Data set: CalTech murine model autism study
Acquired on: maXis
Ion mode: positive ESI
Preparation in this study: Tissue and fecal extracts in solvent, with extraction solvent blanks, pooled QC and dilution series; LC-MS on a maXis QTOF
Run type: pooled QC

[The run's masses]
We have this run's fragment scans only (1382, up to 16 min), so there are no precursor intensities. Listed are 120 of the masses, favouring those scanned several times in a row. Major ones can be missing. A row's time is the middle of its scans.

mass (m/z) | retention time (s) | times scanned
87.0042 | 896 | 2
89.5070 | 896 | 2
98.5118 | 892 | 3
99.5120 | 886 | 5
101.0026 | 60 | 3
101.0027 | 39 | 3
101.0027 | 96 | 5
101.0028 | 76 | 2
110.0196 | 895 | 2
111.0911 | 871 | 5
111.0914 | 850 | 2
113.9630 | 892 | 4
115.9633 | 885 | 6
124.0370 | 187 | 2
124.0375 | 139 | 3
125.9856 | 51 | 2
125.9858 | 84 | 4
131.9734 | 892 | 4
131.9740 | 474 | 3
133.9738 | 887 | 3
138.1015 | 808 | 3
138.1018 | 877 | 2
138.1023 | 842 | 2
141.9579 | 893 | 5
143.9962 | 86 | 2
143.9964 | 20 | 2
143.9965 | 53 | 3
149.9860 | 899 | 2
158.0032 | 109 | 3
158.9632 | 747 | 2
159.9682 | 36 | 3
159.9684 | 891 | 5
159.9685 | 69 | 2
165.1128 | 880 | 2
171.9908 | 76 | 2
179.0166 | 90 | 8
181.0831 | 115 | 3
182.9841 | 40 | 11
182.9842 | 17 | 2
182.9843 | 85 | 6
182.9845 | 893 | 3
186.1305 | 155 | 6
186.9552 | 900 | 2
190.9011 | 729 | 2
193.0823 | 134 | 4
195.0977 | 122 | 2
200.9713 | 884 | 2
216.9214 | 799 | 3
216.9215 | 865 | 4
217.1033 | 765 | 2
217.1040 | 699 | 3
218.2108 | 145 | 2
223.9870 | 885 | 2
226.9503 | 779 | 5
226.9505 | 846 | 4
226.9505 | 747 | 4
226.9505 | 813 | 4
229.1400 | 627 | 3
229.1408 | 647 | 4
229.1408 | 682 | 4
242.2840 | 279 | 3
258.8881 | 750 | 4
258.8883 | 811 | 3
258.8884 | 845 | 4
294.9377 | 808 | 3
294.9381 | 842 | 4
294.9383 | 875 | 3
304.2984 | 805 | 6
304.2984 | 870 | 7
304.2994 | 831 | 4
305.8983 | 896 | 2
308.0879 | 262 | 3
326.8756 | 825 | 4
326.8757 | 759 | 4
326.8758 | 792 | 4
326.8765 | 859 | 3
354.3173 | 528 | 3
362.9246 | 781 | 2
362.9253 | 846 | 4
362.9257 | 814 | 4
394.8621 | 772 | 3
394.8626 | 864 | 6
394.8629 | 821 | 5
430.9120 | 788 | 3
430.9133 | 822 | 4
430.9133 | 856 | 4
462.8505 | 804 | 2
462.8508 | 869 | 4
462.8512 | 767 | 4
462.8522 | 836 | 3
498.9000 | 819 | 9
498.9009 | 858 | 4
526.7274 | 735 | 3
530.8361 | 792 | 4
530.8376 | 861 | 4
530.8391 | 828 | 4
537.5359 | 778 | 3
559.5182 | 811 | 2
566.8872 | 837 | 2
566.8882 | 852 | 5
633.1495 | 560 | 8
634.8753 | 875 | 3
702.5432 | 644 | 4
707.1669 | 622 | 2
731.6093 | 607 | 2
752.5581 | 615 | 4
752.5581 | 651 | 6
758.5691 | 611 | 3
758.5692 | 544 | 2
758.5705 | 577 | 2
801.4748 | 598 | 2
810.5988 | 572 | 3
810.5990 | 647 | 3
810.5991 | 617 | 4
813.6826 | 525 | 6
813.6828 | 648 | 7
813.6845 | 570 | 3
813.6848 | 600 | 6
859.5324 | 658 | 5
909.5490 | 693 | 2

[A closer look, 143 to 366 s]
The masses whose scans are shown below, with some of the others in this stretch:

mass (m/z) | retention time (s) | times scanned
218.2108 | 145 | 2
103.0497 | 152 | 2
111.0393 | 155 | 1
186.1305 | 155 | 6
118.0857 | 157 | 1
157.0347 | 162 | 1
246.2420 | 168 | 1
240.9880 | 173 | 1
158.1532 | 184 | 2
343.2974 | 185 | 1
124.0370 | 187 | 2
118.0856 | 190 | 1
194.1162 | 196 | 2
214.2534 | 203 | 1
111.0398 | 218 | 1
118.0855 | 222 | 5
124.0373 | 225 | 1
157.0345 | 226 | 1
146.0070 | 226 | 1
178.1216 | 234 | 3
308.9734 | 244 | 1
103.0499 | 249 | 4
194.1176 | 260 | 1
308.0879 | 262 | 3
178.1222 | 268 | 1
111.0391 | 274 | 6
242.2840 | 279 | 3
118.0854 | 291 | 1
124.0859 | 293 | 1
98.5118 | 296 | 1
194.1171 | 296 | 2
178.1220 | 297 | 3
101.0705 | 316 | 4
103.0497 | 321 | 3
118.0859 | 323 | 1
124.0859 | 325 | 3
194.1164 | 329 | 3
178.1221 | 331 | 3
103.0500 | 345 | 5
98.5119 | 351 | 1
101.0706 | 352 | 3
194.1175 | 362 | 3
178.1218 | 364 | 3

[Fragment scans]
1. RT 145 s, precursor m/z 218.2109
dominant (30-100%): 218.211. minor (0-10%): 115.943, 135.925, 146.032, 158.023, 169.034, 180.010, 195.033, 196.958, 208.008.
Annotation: Tentative composition C12H28NO2+. A better scan would help confirm this.

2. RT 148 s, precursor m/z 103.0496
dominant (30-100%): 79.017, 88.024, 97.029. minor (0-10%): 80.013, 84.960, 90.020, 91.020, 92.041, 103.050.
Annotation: Tentative composition C3H7N2O2+. A better scan would help confirm this. Much of the strong signal is not assigned to this ion.

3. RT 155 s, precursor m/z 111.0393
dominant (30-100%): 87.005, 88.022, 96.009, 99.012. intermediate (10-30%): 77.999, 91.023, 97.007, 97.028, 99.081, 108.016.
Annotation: Unknown.

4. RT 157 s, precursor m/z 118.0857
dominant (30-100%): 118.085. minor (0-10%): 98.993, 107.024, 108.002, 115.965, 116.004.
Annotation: The ion is C5H12NO2+. A better scan would help confirm this.

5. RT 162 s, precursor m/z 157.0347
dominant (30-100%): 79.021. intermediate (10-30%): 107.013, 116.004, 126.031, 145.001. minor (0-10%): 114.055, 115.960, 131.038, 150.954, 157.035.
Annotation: Tentative composition C4H13O2S2+. A better scan would help confirm this.
Fragment ions:
  157.035 = C4H13O2S2+ (precursor)
  79.021 = C2H7OS+

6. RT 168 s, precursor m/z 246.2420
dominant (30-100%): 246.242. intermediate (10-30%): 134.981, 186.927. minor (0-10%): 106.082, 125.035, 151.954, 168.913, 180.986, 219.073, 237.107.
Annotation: Tentative composition C14H32NO2+.

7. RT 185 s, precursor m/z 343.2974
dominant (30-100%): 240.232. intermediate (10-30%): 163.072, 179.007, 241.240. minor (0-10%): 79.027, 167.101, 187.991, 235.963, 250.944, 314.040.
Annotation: Tentative composition C19H39N2O3+.
Fragment ions:
  240.232 = C15H30NO+

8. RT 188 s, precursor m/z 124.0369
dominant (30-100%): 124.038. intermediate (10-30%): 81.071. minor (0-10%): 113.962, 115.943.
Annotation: Likely inorganic or metal-containing ion. A better scan would help confirm this.

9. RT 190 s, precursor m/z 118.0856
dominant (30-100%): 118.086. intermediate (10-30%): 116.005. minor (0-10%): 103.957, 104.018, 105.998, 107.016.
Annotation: Tentative composition C5H12NO2+. A better scan would help confirm this.

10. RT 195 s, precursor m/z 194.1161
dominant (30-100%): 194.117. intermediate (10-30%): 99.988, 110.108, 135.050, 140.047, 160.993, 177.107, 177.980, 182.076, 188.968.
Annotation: Tentative composition C11H16NO2+. A better scan would help confirm this. Much of the strong signal is not assigned to this ion.

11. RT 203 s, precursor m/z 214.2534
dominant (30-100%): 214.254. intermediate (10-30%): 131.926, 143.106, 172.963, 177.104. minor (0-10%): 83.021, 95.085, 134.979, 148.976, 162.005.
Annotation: Tentative composition C14H32N+. A better scan would help confirm this.

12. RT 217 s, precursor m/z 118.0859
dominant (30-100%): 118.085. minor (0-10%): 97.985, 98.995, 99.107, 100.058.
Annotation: Tentative composition C5H12NO2+.

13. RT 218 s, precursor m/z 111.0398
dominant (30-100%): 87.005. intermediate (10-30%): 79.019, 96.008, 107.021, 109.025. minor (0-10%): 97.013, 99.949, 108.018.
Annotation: Unknown.

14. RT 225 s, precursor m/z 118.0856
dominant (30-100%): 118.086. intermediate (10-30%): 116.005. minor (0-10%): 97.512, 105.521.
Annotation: Tentative composition C5H12NO2+. A better scan would help confirm this.

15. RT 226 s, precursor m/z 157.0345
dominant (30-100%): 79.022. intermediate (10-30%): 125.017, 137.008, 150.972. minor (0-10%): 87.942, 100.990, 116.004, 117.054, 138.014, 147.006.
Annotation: The ion is C4H13O2S2+. A better scan would help confirm this.
Fragment ions:
  79.022 = C2H7OS+

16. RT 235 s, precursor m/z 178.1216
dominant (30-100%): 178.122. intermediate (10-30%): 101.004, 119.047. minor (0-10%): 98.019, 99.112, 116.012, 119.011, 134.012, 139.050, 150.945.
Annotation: The ion is C11H16NO+. A better scan would help confirm this.

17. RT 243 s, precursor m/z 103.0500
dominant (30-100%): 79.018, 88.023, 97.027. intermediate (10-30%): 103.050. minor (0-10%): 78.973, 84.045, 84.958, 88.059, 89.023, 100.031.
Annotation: Tentative composition C3H7N2O2+. A better scan would help confirm this. Much of the strong signal is not assigned to this ion.

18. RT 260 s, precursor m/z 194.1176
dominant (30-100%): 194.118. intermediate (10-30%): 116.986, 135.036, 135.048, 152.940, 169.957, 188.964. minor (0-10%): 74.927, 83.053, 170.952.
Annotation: Tentative composition C11H16NO2+. A better scan would help confirm this.

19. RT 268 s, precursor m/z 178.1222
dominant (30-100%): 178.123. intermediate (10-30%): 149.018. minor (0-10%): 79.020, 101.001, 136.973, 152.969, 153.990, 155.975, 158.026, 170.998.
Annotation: Tentative composition C11H16NO+. A better scan would help confirm this.

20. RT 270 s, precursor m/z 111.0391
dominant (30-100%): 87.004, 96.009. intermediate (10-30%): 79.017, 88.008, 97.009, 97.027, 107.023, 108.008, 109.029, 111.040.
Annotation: Unknown.

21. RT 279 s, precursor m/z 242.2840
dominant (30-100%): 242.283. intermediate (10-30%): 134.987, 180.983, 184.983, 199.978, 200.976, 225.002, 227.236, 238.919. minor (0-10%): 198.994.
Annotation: Tentative composition C16H36N+.

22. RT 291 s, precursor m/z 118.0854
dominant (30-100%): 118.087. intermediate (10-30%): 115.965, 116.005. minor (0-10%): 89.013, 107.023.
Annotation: Tentative composition C5H12NO2+. A better scan would help confirm this.

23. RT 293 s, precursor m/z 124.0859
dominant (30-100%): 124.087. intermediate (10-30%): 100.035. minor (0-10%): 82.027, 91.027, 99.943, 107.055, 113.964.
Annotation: Tentative composition C6H10N3+. A better scan would help confirm this.

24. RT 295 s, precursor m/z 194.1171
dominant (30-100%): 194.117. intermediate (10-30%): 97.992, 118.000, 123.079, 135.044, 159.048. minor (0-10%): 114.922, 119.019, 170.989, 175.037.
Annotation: Tentative composition C11H16NO2+.

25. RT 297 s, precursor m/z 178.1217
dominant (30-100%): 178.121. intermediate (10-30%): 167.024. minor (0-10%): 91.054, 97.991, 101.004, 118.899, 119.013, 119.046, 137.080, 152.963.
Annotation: Tentative composition C11H16NO+. A better scan would help confirm this.

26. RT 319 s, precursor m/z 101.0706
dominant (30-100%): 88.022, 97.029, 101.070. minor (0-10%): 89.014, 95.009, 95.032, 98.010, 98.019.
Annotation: Tentative composition C4H9N2O+. A better scan would help confirm this. Much of the strong signal is not assigned to this ion.

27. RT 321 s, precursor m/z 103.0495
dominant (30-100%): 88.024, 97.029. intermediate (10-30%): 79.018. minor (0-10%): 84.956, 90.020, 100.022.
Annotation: Tentative composition C3H7N2O2+. A better scan would help confirm this. Much of the strong signal is not assigned to this ion.

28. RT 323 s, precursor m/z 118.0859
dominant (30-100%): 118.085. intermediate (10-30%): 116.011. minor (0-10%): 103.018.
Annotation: Tentative composition C5H12NO2+. A better scan would help confirm this.

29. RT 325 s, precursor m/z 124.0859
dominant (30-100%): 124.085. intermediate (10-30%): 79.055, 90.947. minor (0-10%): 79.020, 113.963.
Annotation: Tentative composition C6H10N3+. A better scan would help confirm this.

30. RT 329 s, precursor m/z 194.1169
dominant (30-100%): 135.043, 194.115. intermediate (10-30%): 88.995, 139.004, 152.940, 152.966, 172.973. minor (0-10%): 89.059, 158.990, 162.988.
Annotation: Losses from the precursor: C3H9N to 135.043.

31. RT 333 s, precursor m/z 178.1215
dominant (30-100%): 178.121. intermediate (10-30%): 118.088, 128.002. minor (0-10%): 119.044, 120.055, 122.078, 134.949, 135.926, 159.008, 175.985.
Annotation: The ion is C11H16NO+. A better scan would help confirm this.

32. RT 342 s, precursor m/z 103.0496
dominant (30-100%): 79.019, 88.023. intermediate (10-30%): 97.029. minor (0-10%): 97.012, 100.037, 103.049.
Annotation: Tentative composition C3H7N2O2+. A better scan would help confirm this. Much of the strong signal is not assigned to this ion.

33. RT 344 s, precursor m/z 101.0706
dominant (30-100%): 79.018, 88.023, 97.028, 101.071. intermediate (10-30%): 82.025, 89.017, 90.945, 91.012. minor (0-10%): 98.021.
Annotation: C4H9N2O+; most likely C4H8N2O as [M+H]+. No structure assigned. Much of the strong signal is not assigned to this ion.

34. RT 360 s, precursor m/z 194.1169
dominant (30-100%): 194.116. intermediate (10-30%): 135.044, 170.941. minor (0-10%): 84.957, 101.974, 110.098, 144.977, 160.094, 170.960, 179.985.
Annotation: Tentative composition C11H16NO2+.

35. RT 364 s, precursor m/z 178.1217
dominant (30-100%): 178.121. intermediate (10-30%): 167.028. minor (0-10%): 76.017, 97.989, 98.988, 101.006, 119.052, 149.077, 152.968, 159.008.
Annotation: Tentative composition C11H16NO+. A better scan would help confirm this.

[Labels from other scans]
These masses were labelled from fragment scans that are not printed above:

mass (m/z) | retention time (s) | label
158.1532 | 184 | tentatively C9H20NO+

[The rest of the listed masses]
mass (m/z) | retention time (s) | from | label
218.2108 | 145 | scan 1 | tentatively C12H28NO2+
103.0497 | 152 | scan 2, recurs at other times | tentatively C3H7N2O2+ (the spectrum may be mixed) (perhaps background, or a peak's tail)
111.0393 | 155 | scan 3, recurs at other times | unlabelled (perhaps background, or a peak's tail)
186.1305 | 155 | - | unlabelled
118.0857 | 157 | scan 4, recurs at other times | probably C5H12NO2+ (perhaps background, or a peak's tail)
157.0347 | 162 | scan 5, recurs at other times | tentatively C4H13O2S2+ (perhaps background, or a peak's tail)
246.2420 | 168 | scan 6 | tentatively C14H32NO2+
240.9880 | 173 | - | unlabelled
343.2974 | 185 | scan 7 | tentatively C19H39N2O3+
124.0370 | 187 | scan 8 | probably an inorganic or metal-containing ion
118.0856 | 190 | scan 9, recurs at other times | tentatively C5H12NO2+ (perhaps background, or a peak's tail)
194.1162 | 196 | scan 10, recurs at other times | tentatively C11H16NO2+ (the spectrum may be mixed) (perhaps background, or a peak's tail)
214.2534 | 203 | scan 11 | tentatively C14H32N+
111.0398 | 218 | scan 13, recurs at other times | unlabelled (perhaps background, or a peak's tail)
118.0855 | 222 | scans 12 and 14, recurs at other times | tentatively C5H12NO2+ (perhaps background, or a peak's tail)
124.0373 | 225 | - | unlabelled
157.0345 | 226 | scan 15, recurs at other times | probably C4H13O2S2+ (perhaps background, or a peak's tail)
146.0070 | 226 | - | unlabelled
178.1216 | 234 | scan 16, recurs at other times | probably C11H16NO+ (perhaps background, or a peak's tail)
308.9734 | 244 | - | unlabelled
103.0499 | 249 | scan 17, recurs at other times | tentatively C3H7N2O2+ (the spectrum may be mixed) (perhaps background, or a peak's tail)
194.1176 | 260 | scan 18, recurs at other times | tentatively C11H16NO2+ (perhaps background, or a peak's tail)
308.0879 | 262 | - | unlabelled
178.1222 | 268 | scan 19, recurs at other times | tentatively C11H16NO+ (perhaps background, or a peak's tail)
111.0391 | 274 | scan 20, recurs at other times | unlabelled (perhaps background, or a peak's tail)
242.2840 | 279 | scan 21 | tentatively C16H36N+
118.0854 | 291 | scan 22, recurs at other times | tentatively C5H12NO2+ (perhaps background, or a peak's tail)
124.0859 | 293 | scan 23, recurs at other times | tentatively C6H10N3+ (perhaps background, or a peak's tail)
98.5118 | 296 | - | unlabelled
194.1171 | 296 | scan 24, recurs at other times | tentatively C11H16NO2+ (perhaps background, or a peak's tail)
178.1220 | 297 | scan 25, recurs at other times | tentatively C11H16NO+ (perhaps background, or a peak's tail)
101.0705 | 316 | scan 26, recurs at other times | tentatively C4H9N2O+ (the spectrum may be mixed) (perhaps background, or a peak's tail)
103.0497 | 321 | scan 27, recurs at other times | tentatively C3H7N2O2+ (the spectrum may be mixed) (perhaps background, or a peak's tail)
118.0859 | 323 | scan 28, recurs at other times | tentatively C5H12NO2+ (perhaps background, or a peak's tail)
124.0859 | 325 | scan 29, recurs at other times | tentatively C6H10N3+ (perhaps background, or a peak's tail)
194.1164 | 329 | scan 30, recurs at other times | unlabelled (perhaps background, or a peak's tail)
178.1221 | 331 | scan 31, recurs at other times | probably C11H16NO+ (perhaps background, or a peak's tail)
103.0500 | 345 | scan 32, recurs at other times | tentatively C3H7N2O2+ (the spectrum may be mixed) (perhaps background, or a peak's tail)
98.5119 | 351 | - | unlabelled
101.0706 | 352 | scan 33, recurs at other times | probably C4H8N2O [M+H]+ (the spectrum may be mixed) (perhaps background, or a peak's tail)
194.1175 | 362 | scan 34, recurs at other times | tentatively C11H16NO2+ (perhaps background, or a peak's tail)
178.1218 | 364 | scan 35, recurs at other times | tentatively C11H16NO+ (perhaps background, or a peak's tail)